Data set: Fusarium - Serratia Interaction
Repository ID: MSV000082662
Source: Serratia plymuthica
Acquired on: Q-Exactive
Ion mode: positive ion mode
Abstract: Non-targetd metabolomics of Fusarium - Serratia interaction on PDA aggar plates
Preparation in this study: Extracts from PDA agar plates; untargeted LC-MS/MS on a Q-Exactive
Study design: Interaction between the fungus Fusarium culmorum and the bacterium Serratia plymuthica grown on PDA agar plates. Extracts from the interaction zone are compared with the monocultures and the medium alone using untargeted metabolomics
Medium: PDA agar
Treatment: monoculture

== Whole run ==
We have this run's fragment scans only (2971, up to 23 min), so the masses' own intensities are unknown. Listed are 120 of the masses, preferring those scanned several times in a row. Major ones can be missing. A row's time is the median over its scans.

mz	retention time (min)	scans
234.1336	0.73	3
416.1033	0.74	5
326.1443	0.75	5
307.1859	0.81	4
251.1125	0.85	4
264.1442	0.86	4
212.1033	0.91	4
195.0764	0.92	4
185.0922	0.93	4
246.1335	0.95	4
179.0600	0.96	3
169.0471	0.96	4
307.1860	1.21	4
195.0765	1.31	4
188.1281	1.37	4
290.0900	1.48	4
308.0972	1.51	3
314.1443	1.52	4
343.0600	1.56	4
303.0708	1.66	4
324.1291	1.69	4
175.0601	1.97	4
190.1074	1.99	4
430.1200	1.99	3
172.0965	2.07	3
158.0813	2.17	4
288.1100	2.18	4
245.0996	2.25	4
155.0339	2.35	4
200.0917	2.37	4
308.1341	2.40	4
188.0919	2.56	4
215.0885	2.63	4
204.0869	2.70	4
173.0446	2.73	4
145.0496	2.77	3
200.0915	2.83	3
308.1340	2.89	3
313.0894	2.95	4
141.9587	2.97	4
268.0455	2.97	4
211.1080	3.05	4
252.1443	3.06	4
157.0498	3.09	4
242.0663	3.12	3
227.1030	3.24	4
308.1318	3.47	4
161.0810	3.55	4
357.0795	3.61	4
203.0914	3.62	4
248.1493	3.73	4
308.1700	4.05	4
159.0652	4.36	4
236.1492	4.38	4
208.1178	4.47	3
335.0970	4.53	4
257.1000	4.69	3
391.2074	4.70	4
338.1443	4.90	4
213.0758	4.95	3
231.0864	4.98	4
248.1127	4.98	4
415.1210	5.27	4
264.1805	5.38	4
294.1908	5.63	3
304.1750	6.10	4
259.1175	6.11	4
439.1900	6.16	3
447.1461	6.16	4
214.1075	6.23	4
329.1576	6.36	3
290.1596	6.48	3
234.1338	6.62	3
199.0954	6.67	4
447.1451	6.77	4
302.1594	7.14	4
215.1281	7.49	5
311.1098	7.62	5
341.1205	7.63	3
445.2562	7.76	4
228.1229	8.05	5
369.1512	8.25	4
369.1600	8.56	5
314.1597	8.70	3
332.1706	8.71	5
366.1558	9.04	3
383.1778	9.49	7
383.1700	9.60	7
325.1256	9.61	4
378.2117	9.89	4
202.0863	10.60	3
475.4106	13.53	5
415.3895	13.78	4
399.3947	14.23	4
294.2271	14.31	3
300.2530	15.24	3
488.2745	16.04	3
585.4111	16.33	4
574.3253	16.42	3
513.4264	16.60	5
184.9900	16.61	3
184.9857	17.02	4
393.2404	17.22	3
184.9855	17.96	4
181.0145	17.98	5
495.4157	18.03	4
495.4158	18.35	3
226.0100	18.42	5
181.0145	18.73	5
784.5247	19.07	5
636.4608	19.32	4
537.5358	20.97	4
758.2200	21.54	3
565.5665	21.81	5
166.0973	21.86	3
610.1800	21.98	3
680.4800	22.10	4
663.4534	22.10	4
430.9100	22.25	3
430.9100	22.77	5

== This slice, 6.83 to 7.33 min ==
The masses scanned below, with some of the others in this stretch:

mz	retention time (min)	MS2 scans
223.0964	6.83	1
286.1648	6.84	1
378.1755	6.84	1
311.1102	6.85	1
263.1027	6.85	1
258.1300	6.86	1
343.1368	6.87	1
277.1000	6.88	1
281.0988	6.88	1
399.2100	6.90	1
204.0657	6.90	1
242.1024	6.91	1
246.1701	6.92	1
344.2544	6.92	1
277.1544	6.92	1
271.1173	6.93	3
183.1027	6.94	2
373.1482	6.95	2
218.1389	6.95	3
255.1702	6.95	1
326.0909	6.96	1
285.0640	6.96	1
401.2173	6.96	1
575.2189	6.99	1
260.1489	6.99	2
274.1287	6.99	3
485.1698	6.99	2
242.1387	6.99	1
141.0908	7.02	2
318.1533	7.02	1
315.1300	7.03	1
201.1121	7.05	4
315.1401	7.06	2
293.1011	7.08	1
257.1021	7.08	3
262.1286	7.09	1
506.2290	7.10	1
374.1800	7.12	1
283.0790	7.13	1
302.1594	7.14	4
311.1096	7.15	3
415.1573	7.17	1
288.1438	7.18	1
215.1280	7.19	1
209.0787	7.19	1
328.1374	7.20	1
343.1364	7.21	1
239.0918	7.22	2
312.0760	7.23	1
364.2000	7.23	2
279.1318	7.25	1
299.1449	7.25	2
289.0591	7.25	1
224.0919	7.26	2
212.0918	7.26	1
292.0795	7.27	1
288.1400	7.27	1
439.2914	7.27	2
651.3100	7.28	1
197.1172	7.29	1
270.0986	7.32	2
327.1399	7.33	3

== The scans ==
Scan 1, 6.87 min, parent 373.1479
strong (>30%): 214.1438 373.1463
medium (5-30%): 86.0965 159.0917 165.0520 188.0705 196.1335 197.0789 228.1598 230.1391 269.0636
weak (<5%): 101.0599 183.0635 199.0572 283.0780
Low-mass fragments fit 159.0917 C10H11N2+, 86.0965 C5H12N+. Commonly read as 159.0917 (tryptophan immonium), 86.0965 (leucine or isoleucine immonium), though other structures fit.

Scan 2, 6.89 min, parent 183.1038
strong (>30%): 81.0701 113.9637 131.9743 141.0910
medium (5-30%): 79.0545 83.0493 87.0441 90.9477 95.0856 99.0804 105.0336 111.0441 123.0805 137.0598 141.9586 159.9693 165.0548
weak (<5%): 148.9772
Low-mass fragments fit 79.0545 C6H7+.

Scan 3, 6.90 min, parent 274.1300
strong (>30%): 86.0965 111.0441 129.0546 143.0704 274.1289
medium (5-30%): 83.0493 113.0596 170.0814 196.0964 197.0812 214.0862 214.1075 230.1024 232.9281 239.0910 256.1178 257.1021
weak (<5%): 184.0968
Ion formula probably C12H20NO6+.
Peaks: 83.0493 = C5H7O+; 86.0965 = C5H12N+; 111.0441 = C6H7O2+; 113.0596 = C6H9O2+; 129.0546 = C6H9O3+; 143.0704 = C7H11O3+; 170.0814 = C8H12NO3+; 184.0968 = C9H14NO3+ loss of C3H6O3; 196.0964 = C10H14NO3+ loss of C2H6O3; 197.0812 = C10H13O4+ loss of C2H7NO2; 214.1075 = C10H16NO4+ loss of C2H4O2; 230.1024 = C10H16NO5+ loss of C2H4O; 239.0910 = C12H15O5+ loss of H2O + NH3; 256.1178 = C12H18NO5+ loss of H2O; 257.1021 = C12H17O6+ loss of NH3; 274.1289 = precursor

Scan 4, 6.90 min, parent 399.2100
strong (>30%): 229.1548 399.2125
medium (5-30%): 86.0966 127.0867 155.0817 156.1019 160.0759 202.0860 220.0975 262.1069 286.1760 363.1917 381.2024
Candidate ion formulas, none certain: C17H32N2NaO7+ 0.59; C15H27N8O5+ 0.14. Top candidate: [M+Na]+ of C17H32N2O7. Under C17H32N2NaO7+: peaks explained: 262.1069 C14H16NO4+, 229.1548 C11H21N2O3+, 202.0860 C12H12NO2+, 160.0759 C10H10NO+, 156.1019 C8H14NO2+, 155.0817 C7H11N2O2+, 127.0867 C6H11N2O+, 86.0966 C5H12N+.

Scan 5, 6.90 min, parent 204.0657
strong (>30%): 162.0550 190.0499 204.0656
Ion C11H10NO3+, likely [M+H]+ of C11H9NO3; structure open. Class: Quinolines and derivatives.
Peaks: 162.0550 = C9H8NO2+ loss of C2H2O; 190.0499 = C10H8NO3+ loss of CH2; 204.0656 = precursor
Possible structures for C11H9NO3 [M+H]+ (probability): methyl 4-oxo-1H-quinoline-2-carboxylate, COC(=O)c1cc(=O)c2ccccc2[nH]1, p=0.25; not listed, p=0.75

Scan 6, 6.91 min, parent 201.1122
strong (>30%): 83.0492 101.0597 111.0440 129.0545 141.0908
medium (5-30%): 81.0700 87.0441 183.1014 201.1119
The ion is C10H17O4+. Possibly formed in the source.
Peaks: 81.0700 = C6H9+; 83.0492 = C5H7O+; 87.0441 = C4H7O2+; 101.0597 = C5H9O2+; 111.0440 = C6H7O2+ loss of C4H10O2; 129.0545 = C6H9O3+ loss of C4H8O; 141.0908 = C8H13O2+ loss of C2H4O2; 183.1014 = C10H15O3+ loss of H2O; 201.1119 = precursor

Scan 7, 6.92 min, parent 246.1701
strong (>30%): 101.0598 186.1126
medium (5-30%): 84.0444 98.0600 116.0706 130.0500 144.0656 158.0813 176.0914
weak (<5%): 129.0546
The ion is C12H24NO4+.
Peaks: 84.0444 = C4H6NO+; 98.0600 = C5H8NO+; 101.0598 = C5H9O2+; 116.0706 = C5H10NO2+; 129.0546 = C6H9O3+; 130.0500 = C5H8NO3+; 144.0656 = C6H10NO3+; 158.0813 = C7H12NO3+ loss of C5H12O; 176.0914 = C7H14NO4+ loss of C5H10; 186.1126 = C9H16NO3+ loss of C3H8O

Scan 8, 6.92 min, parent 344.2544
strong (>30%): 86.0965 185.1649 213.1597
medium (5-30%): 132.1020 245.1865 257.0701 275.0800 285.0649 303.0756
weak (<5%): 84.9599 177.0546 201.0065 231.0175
[M+H]+ of C17H33N3O4; a weak lead is Val-Leu-Ile, CCC(C)C(NC(=O)C(CC(C)C)NC(=O)C(N)C(C)C)C(=O)O or something close to it. Class: Polypeptides.
Peaks: 86.0965 = C5H12N+; 132.1020 = C6H14NO2+; 177.0546 = C10H9O3+; 185.1649 = C10H21N2O+; 213.1597 = C11H21N2O2+; 245.1865 = C12H25N2O3+ loss of C5H9NO

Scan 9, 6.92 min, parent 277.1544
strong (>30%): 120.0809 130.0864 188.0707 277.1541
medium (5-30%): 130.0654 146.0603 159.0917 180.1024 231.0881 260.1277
Ion formula probably C15H21N2O3+. This ion alone may not settle the call.
Peaks: 120.0809 = C8H10N+; 130.0654 = C9H8N+; 130.0864 = C6H12NO2+; 146.0603 = C9H8NO+; 159.0917 = C10H11N2+; 180.1024 = C10H14NO2+ loss of C5H7NO; 188.0707 = C11H10NO2+ loss of C4H11NO; 231.0881 = C13H13NO3+•; 260.1277 = C15H18NO3+ loss of NH3; 277.1541 = precursor

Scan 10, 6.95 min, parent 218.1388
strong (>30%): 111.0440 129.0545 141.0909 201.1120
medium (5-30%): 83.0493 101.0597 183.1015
The ion is C10H20NO4+.
Peaks: 83.0493 = C5H7O+; 101.0597 = C5H9O2+; 111.0440 = C6H7O2+; 129.0545 = C6H9O3+ loss of C4H11NO; 141.0909 = C8H13O2+ loss of C2H7NO2; 183.1015 = C10H15O3+ loss of H2O + NH3; 201.1120 = C10H17O4+ loss of NH3

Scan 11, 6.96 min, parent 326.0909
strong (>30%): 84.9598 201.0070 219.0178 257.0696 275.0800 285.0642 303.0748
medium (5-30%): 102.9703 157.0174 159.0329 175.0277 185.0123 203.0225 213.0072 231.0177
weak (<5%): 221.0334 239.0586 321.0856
Reads as metal adduct ion.

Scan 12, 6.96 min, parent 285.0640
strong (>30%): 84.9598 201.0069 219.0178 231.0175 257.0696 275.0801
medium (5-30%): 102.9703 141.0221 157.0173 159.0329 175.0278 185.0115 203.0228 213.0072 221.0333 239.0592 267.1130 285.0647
Probably not a sample metabolite as such: calcium adduct ion, CaC11H17O6+.

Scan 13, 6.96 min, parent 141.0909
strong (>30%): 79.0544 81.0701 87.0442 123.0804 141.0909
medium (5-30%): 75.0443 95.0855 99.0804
The ion is C8H13O2+.
Peaks: 75.0443 = C3H7O2+ loss of C5H6; 79.0544 = C6H7+ loss of C2H6O2; 81.0701 = C6H9+ loss of C2H4O2; 87.0442 = C4H7O2+ loss of C4H6; 95.0855 = C7H11+ loss of CH2O2; 99.0804 = C6H11O+ loss of C2H2O; 123.0804 = C8H11O+ loss of H2O; 141.0909 = precursor

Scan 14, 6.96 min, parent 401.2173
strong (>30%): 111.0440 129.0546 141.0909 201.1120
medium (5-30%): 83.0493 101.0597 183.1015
The ion is C20H33O8+. Class: Carboxylic acids and derivatives.
Peaks: 83.0493 = C5H7O+; 101.0597 = C5H9O2+; 111.0440 = C6H7O2+; 129.0546 = C6H9O3+; 141.0909 = C8H13O2+; 183.1015 = C10H15O3+; 201.1120 = C10H17O4+

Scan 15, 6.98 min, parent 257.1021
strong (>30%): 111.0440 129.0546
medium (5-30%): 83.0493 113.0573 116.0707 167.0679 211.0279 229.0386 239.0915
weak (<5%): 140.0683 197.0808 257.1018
The ion is C12H17O6+.
Peaks: 83.0493 = C5H7O+; 111.0440 = C6H7O2+; 129.0546 = C6H9O3+; 197.0808 = C10H13O4+ loss of C2H4O2; 239.0915 = C12H15O5+ loss of H2O; 257.1018 = precursor

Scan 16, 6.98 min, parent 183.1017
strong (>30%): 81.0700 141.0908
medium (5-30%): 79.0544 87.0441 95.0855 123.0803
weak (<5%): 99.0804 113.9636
The ion is C10H15O3+.
Peaks: 79.0544 = C6H7+; 81.0700 = C6H9+; 87.0441 = C4H7O2+ loss of C6H8O; 95.0855 = C7H11+ loss of C3H4O3; 99.0804 = C6H11O+ loss of C4H4O2; 123.0803 = C8H11O+ loss of C2H4O2; 141.0908 = C8H13O2+ loss of C2H2O

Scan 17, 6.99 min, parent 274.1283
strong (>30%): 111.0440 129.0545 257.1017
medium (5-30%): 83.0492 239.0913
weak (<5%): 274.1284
The ion is C12H20NO6+.
Peaks: 83.0492 = C5H7O+; 111.0440 = C6H7O2+; 129.0545 = C6H9O3+; 239.0913 = C12H15O5+ loss of H2O + NH3; 257.1017 = C12H17O6+ loss of NH3; 274.1284 = precursor

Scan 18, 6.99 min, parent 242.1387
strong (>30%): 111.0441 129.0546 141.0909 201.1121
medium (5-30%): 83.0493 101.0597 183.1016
Ion formula probably C12H20NO4+.
Peaks: 83.0493 = C5H7O+; 101.0597 = C5H9O2+; 111.0441 = C6H7O2+; 129.0546 = C6H9O3+; 141.0909 = C8H13O2+; 183.1016 = C10H15O3+ loss of C2H5NO; 201.1121 = C10H17O4+ loss of C2H3N

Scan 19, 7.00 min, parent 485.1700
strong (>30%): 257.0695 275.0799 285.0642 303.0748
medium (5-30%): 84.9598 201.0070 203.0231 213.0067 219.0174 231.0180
Candidate ion formulas, none certain: C20H29N4O8S+ 0.10.

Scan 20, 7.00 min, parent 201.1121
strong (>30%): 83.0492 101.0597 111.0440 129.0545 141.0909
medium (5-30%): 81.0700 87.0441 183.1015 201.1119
The ion is C10H17O4+. Possibly formed in the source.
Peaks: 81.0700 = C6H9+; 83.0492 = C5H7O+; 87.0441 = C4H7O2+; 101.0597 = C5H9O2+; 111.0440 = C6H7O2+ loss of C4H10O2; 129.0545 = C6H9O3+ loss of C4H8O; 141.0909 = C8H13O2+ loss of C2H4O2; 183.1015 = C10H15O3+ loss of H2O; 201.1119 = precursor

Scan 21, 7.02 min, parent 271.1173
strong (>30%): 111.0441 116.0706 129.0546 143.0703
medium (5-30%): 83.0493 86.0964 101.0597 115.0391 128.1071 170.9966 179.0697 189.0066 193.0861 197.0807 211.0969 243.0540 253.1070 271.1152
Ion formula probably C13H19O6+.
Peaks: 83.0493 = C5H7O+; 101.0597 = C5H9O2+; 111.0441 = C6H7O2+; 115.0391 = C5H7O3+; 129.0546 = C6H9O3+; 143.0703 = C7H11O3+; 179.0697 = C10H11O3+ loss of C3H8O3; 193.0861 = C11H13O3+ loss of C2H6O3; 197.0807 = C10H13O4+ loss of C3H6O2; 211.0969 = C11H15O4+ loss of C2H4O2; 253.1070 = C13H17O5+ loss of H2O; 271.1152 = precursor

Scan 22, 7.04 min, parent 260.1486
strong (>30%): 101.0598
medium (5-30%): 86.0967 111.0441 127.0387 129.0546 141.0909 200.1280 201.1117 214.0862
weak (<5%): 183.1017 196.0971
Ion formula probably C12H22NO5+.
Peaks: 86.0967 = C5H12N+; 101.0598 = C5H9O2+; 111.0441 = C6H7O2+; 127.0387 = C6H7O3+; 129.0546 = C6H9O3+; 141.0909 = C8H13O2+; 183.1017 = C10H15O3+ loss of C2H7NO2; 196.0971 = C10H14NO3+; 200.1280 = C10H18NO3+ loss of C2H4O2; 201.1117 = C10H17O4+ loss of C2H5NO

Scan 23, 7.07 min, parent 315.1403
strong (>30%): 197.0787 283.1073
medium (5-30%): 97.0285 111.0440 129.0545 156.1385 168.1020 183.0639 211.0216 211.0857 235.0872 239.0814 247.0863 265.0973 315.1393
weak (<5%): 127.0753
Low-mass fragments fit 97.0285 C5H5O2+.

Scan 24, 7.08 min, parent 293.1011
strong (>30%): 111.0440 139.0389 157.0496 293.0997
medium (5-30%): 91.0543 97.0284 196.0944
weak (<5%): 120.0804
Candidate ion formulas, none certain: C15H17O6+ 0.74. Top candidate: [M+H]+ of C15H16O6. Under C15H17O6+: peaks explained: 157.0496 C7H9O4+, 139.0389 C7H7O3+, 111.0440 C6H7O2+, 97.0284 C5H5O2+, 91.0543 C7H7+.

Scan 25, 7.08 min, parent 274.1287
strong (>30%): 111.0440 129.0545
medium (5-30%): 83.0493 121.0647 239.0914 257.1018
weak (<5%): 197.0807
The ion is C12H20NO6+.
Peaks: 83.0493 = C5H7O+; 111.0440 = C6H7O2+; 121.0647 = C8H9O+; 129.0545 = C6H9O3+; 197.0807 = C10H13O4+ loss of C2H7NO2; 239.0914 = C12H15O5+ loss of H2O + NH3; 257.1018 = C12H17O6+ loss of NH3

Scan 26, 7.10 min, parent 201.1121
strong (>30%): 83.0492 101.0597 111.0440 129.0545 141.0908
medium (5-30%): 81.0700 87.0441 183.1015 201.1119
The ion is C10H17O4+.
Peaks: 81.0700 = C6H9+; 83.0492 = C5H7O+; 87.0441 = C4H7O2+; 101.0597 = C5H9O2+; 111.0440 = C6H7O2+ loss of C4H10O2; 129.0545 = C6H9O3+ loss of C4H8O; 141.0908 = C8H13O2+ loss of C2H4O2; 183.1015 = C10H15O3+ loss of H2O; 201.1119 = precursor

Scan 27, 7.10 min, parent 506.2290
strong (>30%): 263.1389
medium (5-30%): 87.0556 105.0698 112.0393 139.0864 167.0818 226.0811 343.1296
Candidate ion formulas, none certain: C28H32N3O6+ 0.56. Top candidate: [M+H]+ of C28H31N3O6. Under C28H32N3O6+: assigned ions: 343.1296 C18H19N2O5+, 263.1389 C14H19N2O3+, 226.0811 C9H12N3O4+, 167.0818 C8H11N2O2+, 139.0864 C7H11N2O+, 112.0393 C5H6NO2+, 105.0698 C8H9+, 87.0556 C3H7N2O+.

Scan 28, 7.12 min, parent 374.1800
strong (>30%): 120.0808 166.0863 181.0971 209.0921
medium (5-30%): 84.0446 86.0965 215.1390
Low-mass fragments fit 120.0808 C8H10N+, 86.0965 C5H12N+, 84.0446 C4H6NO+. Commonly read as 120.0808 (phenylalanine immonium), 84.0446 (glutamate or glutamine fragment), though other structures fit.

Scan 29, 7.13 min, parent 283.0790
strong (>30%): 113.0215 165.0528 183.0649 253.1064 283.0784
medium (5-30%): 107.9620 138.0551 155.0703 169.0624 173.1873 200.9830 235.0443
Ion formula probably C11H16NaO7+.
Peaks: 113.0215 = C3H6NaO3+; 155.0703 = C8H11O3+; 165.0528 = C7H10NaO3+; 183.0649 = C9H11O4+; 283.0784 = precursor
Possible structures for C11H16O7 [M+Na]+ (probability): 7-(3-carboxypropanoyloxy)-4-oxoheptanoic acid, O=C(O)CCC(=O)CCCOC(=O)CCC(=O)O, p=0.14; not listed, p=0.86

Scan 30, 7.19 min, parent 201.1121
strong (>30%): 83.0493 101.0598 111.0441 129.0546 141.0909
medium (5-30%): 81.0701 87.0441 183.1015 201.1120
The ion is C10H17O4+.
Peaks: 81.0701 = C6H9+; 83.0493 = C5H7O+; 87.0441 = C4H7O2+; 101.0598 = C5H9O2+; 111.0441 = C6H7O2+ loss of C4H10O2; 129.0546 = C6H9O3+ loss of C4H8O; 141.0909 = C8H13O2+ loss of C2H4O2; 183.1015 = C10H15O3+ loss of H2O; 201.1120 = precursor

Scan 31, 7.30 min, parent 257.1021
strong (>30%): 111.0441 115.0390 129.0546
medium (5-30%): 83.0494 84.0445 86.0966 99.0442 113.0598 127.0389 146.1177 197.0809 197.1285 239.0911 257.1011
Possibly a dimer, [2M+H]+, monomer C6H8O3 (ion C12H17O6+).
Peaks: 83.0494 = C5H7O+; 99.0442 = C5H7O2+; 111.0441 = C6H7O2+; 113.0598 = C6H9O2+; 115.0390 = C5H7O3+; 127.0389 = C6H7O3+; 129.0546 = C6H9O3+; 197.0809 = C10H13O4+ loss of C2H4O2; 239.0911 = C12H15O5+ loss of H2O; 257.1011 = precursor

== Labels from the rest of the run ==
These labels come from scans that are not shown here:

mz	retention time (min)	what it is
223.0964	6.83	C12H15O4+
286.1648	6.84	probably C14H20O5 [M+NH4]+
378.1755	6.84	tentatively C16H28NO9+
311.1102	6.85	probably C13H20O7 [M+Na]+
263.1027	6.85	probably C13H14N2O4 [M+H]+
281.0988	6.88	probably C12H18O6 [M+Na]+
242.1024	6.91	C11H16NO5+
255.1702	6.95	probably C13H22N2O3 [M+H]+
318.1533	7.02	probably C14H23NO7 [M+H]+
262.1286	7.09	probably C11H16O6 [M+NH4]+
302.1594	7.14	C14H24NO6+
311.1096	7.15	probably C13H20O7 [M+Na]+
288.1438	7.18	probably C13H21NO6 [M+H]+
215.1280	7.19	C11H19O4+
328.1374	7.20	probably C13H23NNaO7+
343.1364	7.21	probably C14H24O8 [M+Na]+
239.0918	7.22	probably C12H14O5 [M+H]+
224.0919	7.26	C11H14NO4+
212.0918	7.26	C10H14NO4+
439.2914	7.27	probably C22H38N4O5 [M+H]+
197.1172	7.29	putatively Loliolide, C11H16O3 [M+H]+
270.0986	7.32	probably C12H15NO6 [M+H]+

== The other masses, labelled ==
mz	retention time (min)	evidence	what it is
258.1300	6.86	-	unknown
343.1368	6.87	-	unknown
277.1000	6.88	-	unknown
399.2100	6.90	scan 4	unknown
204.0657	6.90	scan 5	probably C11H9NO3 [M+H]+
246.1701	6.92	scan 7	C12H24NO4+
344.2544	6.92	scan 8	tentatively Val-Leu-Ile or an isomer, C17H33N3O4 [M+H]+
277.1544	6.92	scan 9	tentatively C15H21N2O3+
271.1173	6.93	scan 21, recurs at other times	tentatively C13H19O6+ (perhaps background, or a peak's tail)
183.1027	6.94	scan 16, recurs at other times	C10H15O3+ (perhaps background, or a peak's tail)
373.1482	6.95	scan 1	unknown
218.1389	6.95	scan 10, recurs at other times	C10H20NO4+ (perhaps background, or a peak's tail)
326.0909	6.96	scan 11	probably a metal adduct ion
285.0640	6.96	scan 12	probably a calcium adduct ion
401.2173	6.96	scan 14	C20H33O8+
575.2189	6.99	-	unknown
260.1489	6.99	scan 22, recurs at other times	tentatively C12H22NO5+ (perhaps background, or a peak's tail)
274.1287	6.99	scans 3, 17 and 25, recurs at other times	tentatively C12H20NO6+ (perhaps background, or a peak's tail)
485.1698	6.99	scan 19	unknown
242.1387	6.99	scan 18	tentatively C12H20NO4+
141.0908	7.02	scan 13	C8H13O2+
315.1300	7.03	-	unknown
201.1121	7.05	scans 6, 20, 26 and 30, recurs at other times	C10H17O4+ (perhaps background, or a peak's tail)
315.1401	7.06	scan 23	unknown
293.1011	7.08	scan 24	unknown
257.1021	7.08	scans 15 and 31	C12H17O6+
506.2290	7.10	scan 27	unknown
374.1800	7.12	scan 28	unknown
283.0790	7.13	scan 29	tentatively C11H16NaO7+
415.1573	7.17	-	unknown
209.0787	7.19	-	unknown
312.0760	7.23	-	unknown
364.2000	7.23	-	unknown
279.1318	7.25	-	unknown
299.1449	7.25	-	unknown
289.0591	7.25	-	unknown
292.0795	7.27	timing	probably [M+Na]+ of the molecule that gives 270.0986 (C12H15NO6)
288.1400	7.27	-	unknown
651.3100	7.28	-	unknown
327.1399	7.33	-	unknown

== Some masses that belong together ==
- At 7.32 min, 2 masses probably come from one molecule, C12H15NO6: 270.0986 [M+H]+ and 292.0795 [M+Na]+.